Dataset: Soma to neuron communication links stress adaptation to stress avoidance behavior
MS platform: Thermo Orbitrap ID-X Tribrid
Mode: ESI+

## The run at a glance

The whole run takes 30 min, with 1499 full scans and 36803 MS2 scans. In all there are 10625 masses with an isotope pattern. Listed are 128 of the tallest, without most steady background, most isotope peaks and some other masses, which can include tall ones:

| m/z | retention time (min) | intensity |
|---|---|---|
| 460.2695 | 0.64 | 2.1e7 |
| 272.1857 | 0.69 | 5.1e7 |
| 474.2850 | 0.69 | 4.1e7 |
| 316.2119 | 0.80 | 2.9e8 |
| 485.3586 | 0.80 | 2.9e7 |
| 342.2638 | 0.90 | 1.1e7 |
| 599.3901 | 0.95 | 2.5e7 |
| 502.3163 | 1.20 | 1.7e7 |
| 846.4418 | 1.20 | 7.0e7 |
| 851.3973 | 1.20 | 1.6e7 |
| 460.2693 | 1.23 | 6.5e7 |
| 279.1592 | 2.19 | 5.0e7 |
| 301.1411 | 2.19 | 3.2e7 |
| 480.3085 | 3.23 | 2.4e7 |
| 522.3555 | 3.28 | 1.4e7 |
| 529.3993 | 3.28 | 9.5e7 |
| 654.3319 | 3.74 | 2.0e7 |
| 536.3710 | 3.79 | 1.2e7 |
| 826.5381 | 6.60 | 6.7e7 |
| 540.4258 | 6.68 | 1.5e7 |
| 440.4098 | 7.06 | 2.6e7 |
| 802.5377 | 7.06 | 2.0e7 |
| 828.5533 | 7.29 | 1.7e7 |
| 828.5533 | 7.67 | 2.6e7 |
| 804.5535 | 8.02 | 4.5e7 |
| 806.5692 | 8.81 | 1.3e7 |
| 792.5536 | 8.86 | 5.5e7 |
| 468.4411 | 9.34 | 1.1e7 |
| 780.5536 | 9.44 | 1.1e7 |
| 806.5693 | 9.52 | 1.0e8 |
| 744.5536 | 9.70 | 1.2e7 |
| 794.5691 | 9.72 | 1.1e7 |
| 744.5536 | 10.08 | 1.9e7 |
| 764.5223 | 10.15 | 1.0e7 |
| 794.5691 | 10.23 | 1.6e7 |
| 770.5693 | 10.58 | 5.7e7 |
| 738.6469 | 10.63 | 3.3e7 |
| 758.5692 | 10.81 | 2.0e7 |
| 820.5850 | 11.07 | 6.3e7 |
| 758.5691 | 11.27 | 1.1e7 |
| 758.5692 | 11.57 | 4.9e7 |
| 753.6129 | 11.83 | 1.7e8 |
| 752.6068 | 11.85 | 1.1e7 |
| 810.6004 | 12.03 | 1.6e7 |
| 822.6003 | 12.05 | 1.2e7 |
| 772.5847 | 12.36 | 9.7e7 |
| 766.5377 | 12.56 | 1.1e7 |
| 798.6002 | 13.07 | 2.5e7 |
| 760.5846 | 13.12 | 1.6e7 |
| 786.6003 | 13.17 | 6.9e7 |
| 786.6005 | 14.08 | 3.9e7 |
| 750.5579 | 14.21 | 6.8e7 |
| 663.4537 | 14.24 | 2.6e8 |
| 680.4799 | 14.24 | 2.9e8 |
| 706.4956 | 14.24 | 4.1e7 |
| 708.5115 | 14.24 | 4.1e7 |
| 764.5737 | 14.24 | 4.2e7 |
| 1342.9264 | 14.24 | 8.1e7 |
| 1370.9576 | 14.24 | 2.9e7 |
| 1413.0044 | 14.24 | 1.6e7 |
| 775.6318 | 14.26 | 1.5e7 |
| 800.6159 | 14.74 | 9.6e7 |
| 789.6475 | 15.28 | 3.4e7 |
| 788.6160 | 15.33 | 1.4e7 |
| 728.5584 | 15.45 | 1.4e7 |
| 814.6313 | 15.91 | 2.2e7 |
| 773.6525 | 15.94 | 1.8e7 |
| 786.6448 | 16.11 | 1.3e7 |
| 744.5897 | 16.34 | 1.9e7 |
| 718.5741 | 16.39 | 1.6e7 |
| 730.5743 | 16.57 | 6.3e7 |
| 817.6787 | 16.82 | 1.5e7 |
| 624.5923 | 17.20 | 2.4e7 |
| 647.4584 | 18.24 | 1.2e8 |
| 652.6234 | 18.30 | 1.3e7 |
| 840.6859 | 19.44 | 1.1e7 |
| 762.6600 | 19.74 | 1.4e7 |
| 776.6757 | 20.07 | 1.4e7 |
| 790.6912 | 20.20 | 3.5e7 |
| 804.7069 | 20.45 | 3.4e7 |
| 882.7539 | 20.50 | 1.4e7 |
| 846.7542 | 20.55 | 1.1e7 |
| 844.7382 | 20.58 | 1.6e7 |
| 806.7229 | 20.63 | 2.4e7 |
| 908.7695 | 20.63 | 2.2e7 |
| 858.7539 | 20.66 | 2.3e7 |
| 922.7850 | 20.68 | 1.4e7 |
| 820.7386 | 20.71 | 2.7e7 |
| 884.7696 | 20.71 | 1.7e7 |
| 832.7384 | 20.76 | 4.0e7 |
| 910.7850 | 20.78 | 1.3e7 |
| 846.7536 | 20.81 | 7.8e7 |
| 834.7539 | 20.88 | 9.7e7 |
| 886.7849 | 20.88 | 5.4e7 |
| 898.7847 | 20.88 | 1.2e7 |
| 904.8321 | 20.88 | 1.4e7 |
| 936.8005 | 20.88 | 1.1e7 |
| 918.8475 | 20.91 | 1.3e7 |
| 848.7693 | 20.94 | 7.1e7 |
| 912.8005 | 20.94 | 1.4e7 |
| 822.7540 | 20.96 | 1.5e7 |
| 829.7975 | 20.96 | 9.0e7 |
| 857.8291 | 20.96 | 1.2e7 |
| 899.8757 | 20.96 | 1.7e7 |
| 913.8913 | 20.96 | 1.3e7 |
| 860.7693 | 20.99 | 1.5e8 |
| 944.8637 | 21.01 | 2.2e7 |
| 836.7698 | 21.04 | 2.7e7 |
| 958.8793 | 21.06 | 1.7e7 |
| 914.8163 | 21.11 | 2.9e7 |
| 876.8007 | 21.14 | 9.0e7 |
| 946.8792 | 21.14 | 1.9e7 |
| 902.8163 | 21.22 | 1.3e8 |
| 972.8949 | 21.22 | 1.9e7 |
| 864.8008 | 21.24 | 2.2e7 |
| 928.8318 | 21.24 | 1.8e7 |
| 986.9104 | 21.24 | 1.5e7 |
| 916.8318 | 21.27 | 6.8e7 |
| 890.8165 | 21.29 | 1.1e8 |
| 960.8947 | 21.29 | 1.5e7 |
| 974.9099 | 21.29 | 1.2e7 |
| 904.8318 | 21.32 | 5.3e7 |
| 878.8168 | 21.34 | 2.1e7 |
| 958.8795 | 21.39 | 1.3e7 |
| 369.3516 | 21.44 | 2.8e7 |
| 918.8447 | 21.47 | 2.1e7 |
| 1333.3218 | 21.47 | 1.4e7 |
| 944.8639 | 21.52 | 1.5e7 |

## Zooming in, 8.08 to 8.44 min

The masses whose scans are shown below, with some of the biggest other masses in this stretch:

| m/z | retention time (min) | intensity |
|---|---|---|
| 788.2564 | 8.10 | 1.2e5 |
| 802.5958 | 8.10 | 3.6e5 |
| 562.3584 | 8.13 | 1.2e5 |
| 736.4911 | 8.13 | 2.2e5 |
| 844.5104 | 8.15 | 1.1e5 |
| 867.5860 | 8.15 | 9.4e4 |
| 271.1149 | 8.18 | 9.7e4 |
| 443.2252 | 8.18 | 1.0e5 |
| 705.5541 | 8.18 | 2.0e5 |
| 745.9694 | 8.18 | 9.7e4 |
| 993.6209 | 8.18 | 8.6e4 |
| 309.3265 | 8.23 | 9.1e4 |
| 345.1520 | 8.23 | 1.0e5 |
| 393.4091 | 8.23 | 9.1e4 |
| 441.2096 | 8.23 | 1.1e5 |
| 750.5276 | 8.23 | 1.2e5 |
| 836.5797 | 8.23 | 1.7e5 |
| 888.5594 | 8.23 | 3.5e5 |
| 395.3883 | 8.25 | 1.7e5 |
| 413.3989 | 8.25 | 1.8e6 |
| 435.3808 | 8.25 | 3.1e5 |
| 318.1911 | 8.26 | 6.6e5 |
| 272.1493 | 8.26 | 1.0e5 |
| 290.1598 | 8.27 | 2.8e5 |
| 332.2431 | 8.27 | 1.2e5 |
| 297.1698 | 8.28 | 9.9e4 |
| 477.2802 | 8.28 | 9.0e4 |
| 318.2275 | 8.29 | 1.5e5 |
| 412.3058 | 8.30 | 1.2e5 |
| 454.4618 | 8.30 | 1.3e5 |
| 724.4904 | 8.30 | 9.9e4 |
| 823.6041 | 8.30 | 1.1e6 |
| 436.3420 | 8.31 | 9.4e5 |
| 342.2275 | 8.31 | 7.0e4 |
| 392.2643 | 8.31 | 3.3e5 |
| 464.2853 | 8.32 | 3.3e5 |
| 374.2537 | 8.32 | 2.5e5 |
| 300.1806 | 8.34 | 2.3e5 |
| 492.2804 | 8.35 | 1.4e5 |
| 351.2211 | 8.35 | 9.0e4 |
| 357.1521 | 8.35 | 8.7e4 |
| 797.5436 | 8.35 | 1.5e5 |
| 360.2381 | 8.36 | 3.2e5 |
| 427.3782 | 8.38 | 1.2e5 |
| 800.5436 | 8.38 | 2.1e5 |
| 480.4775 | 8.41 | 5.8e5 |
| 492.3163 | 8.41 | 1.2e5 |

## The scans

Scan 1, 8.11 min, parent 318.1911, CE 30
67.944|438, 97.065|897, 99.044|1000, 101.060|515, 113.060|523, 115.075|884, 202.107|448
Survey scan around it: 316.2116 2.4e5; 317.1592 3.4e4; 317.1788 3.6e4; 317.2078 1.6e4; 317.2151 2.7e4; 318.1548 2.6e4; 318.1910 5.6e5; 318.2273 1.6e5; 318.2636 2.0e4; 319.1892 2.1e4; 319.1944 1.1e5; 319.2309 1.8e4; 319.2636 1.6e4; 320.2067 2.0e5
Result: Ion formula probably C15H28NO6+. Estimated probability 0.87.
Peak formulas, by exact mass:
97.065 = C6H9O+
99.044 = C5H7O2+
101.060 = C5H9O2+
113.060 = C6H9O2+
115.075 = C6H11O2+
202.107 = C9H16NO4+ (C6H12O2 lost)

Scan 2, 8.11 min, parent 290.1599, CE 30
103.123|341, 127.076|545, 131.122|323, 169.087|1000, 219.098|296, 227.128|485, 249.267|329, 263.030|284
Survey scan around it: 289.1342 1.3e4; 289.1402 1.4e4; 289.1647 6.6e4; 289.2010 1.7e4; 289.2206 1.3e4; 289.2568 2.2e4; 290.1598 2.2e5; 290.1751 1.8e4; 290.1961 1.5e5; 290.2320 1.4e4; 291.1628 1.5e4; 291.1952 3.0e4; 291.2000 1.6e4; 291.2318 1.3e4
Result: Composition C13H24NO6+; not identified further. A better scan would help confirm this. Estimated probability 0.96.
Peak formulas, by exact mass:
127.076 = C7H11O2+ (C6H13NO4 lost)
169.087 = C9H13O3+ (C4H11NO3 lost)
227.128 = C12H19O4+ (CH5NO2 lost)

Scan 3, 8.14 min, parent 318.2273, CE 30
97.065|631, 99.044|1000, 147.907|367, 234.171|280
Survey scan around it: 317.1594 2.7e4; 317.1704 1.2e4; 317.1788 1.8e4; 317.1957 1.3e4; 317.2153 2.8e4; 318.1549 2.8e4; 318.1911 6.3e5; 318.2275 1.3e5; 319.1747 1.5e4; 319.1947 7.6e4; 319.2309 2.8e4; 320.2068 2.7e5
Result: Ion formula probably C16H32NO5+. Estimated probability 0.64. The spectrum may be mixed.
Peak formulas, by exact mass:
97.065 = C6H9O+
99.044 = C5H7O2+

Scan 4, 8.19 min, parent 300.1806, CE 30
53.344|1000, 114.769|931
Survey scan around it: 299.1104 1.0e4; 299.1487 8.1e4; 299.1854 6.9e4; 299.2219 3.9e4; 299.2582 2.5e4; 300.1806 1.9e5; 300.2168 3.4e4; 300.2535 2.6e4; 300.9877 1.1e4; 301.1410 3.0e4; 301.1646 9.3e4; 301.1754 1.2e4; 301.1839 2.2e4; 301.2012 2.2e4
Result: Ion formula probably C15H26NO5+. Another ion of the same compound would help confirm this. Some main peaks are unassigned, so the spectrum may be mixed.

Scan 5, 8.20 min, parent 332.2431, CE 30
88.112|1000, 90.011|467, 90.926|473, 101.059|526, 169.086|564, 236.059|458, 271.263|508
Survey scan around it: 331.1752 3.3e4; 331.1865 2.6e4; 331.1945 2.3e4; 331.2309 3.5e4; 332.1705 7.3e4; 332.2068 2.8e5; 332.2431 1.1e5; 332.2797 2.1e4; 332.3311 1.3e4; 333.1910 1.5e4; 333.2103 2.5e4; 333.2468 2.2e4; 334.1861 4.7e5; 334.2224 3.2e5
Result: Ion formula probably C17H34NO5+. Estimated probability 0.72. The spectrum may be mixed.
Peak formulas, by exact mass:
88.112 = C5H14N+
101.059 = C5H9O2+
169.086 = C9H13O3+

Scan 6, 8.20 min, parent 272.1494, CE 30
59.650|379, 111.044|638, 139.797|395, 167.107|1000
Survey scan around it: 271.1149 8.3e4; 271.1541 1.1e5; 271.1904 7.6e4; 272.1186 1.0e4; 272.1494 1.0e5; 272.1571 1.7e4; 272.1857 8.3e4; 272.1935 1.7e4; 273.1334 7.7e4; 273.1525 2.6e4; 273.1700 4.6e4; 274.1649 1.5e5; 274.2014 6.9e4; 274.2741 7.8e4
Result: Likely formula C13H18O5 ([M+NH4]+, ion C13H22NO5+). A better scan would help confirm this. Estimated probability 0.86. The spectrum may be mixed.
Peak formulas, by exact mass:
111.044 = C6H7O2+ (C7H15NO3 lost)
167.107 = C10H15O2+ (C3H7NO3 lost)

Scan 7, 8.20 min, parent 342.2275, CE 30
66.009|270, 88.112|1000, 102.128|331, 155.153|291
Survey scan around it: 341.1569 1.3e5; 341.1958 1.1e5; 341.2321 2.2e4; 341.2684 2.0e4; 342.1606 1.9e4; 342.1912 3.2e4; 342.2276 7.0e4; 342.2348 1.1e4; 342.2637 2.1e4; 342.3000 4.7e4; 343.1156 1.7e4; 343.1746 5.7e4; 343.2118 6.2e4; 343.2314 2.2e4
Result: Ion formula probably C18H32NO5+. Another ion of the same compound would help confirm this. Estimated probability 0.86. The spectrum may be mixed.
Peak formulas, by exact mass:
66.009 = C4H2O+•
88.112 = C5H14N+
102.128 = C6H16N+

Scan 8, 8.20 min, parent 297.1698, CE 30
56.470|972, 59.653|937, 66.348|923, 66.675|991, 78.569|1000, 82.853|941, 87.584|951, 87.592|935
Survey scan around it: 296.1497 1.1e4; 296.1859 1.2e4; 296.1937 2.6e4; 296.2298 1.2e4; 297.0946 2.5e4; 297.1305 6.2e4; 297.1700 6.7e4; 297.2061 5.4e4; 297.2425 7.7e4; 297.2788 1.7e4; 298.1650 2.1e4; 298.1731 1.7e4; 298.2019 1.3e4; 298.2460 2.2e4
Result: Composition C16H25O5+; not identified further. Another ion of the same compound would help confirm this. Some main peaks are unassigned, so the spectrum may be mixed. The spectrum may be mixed.

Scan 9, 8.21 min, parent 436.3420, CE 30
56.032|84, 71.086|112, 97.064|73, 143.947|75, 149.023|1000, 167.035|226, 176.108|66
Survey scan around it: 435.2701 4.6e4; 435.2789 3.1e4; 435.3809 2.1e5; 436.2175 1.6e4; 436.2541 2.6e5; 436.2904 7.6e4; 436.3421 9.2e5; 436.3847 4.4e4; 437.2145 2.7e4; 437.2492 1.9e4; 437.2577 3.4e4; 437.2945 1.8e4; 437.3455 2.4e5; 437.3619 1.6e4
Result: Likely formula C26H42O4 ([M+NH4]+, ion C26H46NO4+). Estimated probability 0.92. Likely class: Benzene and substituted derivatives.
Peak formulas, by exact mass:
71.086 = C5H11+
97.064 = C6H9O+
149.023 = C8H5O3+
Chance of each structure for C26H42O4 [M+NH4]+:
0.11 Dinonyl phthalate, CCCCCCCCCOC(=O)c1ccccc1C(=O)OCCCCCCCCC
0.05 Octyl decyl phthalate, CCCCCCCCCCOC(=O)c1ccccc1C(=O)OCCCCCCCC
0.04 1-O-heptyl 2-O-undecyl benzene-1,2-dicarboxylate, CCCCCCCCCCCOC(=O)c1ccccc1C(=O)OCCCCCCC
0.03 bis(2-ethylheptyl) benzene-1,2-dicarboxylate, CCCCCC(CC)COC(=O)c1ccccc1C(=O)OCC(CC)CCCCC
0.77 other

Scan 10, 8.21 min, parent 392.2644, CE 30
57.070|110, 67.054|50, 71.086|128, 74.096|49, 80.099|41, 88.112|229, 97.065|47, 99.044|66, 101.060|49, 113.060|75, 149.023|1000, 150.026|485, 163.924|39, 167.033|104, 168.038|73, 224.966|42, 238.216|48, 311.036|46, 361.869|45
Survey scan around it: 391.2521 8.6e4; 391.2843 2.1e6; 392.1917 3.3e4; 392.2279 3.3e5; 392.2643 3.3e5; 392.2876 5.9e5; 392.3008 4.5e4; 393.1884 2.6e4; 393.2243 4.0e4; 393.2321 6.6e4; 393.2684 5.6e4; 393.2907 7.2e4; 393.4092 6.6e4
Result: Ion formula probably C19H38NO7+. Another ion of the same compound would help confirm this. Estimated probability 0.77. The spectrum may be mixed.
Peak formulas, by exact mass:
57.070 = C4H9+
67.054 = C5H7+
71.086 = C5H11+
74.096 = C4H12N+
88.112 = C5H14N+
97.065 = C6H9O+
99.044 = C5H7O2+
101.060 = C5H9O2+
113.060 = C6H9O2+
149.023 = C8H5O3+
167.033 = C8H7O4+
238.216 = C15H28NO+ (C4H10O6 lost)

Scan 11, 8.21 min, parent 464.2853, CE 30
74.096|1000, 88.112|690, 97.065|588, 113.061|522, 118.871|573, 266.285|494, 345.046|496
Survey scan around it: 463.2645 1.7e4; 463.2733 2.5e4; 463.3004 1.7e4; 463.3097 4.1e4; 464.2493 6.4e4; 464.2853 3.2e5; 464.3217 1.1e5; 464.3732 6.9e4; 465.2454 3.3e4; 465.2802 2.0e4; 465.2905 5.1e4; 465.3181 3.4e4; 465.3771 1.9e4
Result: Ion formula probably C22H42NO9+. Another ion of the same compound would help confirm this. Estimated probability 0.85.
Peak formulas, by exact mass:
74.096 = C4H12N+
88.112 = C5H14N+
97.065 = C6H9O+

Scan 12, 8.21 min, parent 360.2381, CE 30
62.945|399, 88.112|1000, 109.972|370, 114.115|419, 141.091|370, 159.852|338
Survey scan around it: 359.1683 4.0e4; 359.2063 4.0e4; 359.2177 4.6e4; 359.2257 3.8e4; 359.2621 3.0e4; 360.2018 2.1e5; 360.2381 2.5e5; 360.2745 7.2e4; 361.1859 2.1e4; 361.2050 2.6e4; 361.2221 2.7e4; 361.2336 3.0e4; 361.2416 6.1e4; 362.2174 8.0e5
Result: Ion formula probably C18H34NO6+. A better scan would help confirm this. Some main peaks are unassigned, so the spectrum may be mixed. The spectrum may be mixed.

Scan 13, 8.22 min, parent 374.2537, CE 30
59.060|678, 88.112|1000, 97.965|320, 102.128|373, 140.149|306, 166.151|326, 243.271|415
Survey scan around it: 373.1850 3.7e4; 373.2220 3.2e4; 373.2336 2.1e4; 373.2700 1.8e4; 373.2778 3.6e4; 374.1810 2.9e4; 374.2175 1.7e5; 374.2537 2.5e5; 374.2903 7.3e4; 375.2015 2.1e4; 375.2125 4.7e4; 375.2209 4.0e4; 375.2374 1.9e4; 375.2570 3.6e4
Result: Ion formula probably C19H36NO6+. A better scan would help confirm this. Some main peaks are unassigned, so the spectrum may be mixed. The spectrum may be mixed.

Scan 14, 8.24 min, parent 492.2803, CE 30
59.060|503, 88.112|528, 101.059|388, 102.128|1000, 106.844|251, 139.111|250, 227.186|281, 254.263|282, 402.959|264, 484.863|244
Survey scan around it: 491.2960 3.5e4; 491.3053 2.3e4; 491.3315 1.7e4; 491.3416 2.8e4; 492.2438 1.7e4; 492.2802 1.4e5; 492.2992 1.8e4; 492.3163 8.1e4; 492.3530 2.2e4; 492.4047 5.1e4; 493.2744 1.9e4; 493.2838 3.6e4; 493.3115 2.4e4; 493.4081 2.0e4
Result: Small ions: 102.128 C6H16N+, 101.059 C5H9O2+, 88.112 C5H14N+, 59.060 C2H7N2+. The spectrum may be mixed.

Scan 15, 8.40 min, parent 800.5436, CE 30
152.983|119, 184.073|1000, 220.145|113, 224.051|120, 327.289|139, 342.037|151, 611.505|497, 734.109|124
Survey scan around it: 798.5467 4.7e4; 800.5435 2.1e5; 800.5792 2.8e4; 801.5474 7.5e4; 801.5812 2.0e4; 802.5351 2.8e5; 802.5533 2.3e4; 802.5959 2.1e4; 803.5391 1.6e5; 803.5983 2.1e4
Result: Ion formula probably C43H79NO10P+. Estimated probability 0.82.
Peak formulas, by exact mass:
184.073 = C5H15NO4P+
220.145 = C14H20O2+•
327.289 = C20H39O3+
342.037 = C13H13NO8P+

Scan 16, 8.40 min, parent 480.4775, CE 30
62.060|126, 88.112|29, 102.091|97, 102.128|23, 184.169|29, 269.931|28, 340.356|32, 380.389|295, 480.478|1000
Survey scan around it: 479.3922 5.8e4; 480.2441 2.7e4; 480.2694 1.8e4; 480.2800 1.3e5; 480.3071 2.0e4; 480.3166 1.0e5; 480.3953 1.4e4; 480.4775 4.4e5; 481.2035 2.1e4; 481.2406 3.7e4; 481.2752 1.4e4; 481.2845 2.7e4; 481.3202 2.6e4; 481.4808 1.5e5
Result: Ion formula probably C31H62NO2+. Estimated probability 0.75.
Peak formulas, by exact mass:
62.060 = C2H8NO+
88.112 = C5H14N+
102.091 = C5H12NO+
102.128 = C6H16N+
184.169 = C11H22NO+
340.356 = C22H46NO+ (C9H16O lost)
380.389 = C25H50NO+ (C6H12O lost)
480.478 = C31H62NO2+ (precursor)

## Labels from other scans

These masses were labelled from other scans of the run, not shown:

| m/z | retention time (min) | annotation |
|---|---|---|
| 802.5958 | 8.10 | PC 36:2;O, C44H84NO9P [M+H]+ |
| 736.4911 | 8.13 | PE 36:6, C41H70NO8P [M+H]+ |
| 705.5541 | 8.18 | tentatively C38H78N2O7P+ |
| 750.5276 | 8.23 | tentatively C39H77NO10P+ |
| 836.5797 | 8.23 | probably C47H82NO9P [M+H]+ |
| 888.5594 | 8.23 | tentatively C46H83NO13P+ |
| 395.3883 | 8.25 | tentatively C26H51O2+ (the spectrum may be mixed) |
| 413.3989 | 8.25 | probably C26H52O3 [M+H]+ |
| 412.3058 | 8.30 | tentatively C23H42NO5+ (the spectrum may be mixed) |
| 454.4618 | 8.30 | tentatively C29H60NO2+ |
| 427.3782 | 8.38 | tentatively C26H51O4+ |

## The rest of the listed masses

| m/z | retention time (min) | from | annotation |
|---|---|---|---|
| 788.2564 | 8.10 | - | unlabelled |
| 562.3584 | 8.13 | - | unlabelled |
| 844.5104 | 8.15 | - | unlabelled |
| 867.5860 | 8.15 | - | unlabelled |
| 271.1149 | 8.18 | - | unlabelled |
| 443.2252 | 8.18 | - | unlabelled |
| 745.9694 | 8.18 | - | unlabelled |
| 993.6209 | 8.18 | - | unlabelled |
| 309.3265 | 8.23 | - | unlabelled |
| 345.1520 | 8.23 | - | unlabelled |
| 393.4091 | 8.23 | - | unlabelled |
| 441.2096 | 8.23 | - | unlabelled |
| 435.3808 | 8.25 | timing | probably [M+Na]+ of the molecule that gives 413.3989 (C26H52O3) |
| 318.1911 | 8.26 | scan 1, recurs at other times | tentatively C15H28NO6+ (perhaps background, or a peak's tail) |
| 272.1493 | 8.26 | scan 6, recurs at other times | probably C13H18O5 [M+NH4]+ (the spectrum may be mixed) (perhaps background, or a peak's tail) |
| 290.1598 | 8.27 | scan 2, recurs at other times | probably C13H24NO6+ (perhaps background, or a peak's tail) |
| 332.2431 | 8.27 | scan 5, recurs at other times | tentatively C17H34NO5+ (the spectrum may be mixed) (perhaps background, or a peak's tail) |
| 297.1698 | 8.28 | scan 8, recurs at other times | probably C16H25O5+ (the spectrum may be mixed) (perhaps background, or a peak's tail) |
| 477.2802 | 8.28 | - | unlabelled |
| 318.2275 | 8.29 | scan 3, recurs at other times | tentatively C16H32NO5+ (the spectrum may be mixed) (perhaps background, or a peak's tail) |
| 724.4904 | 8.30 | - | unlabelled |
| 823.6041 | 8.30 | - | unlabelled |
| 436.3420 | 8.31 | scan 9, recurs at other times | probably C26H42O4 [M+NH4]+ (perhaps background, or a peak's tail) |
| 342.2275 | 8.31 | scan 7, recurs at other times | tentatively C18H32NO5+ (the spectrum may be mixed) (perhaps background, or a peak's tail) |
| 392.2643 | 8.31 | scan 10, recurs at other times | tentatively C19H38NO7+ (the spectrum may be mixed) (perhaps background, or a peak's tail) |
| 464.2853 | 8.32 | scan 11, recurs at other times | tentatively C22H42NO9+ (perhaps background, or a peak's tail) |
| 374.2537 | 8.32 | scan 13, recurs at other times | tentatively C19H36NO6+ (the spectrum may be mixed) (perhaps background, or a peak's tail) |
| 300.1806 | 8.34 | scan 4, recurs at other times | tentatively C15H26NO5+ (the spectrum may be mixed) (perhaps background, or a peak's tail) |
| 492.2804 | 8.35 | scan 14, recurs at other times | unlabelled (perhaps background, or a peak's tail) |
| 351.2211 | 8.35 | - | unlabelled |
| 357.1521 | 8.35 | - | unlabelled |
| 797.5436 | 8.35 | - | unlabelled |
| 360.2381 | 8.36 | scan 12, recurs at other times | tentatively C18H34NO6+ (the spectrum may be mixed) (perhaps background, or a peak's tail) |
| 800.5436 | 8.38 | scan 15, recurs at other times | tentatively C43H79NO10P+ (perhaps background, or a peak's tail) |
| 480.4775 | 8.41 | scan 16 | tentatively C31H62NO2+ |
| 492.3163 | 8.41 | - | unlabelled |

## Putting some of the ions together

- At 8.25 min, 2 masses probably come from one molecule, C26H52O3: 413.3989 [M+H]+ and 435.3808 [M+Na]+.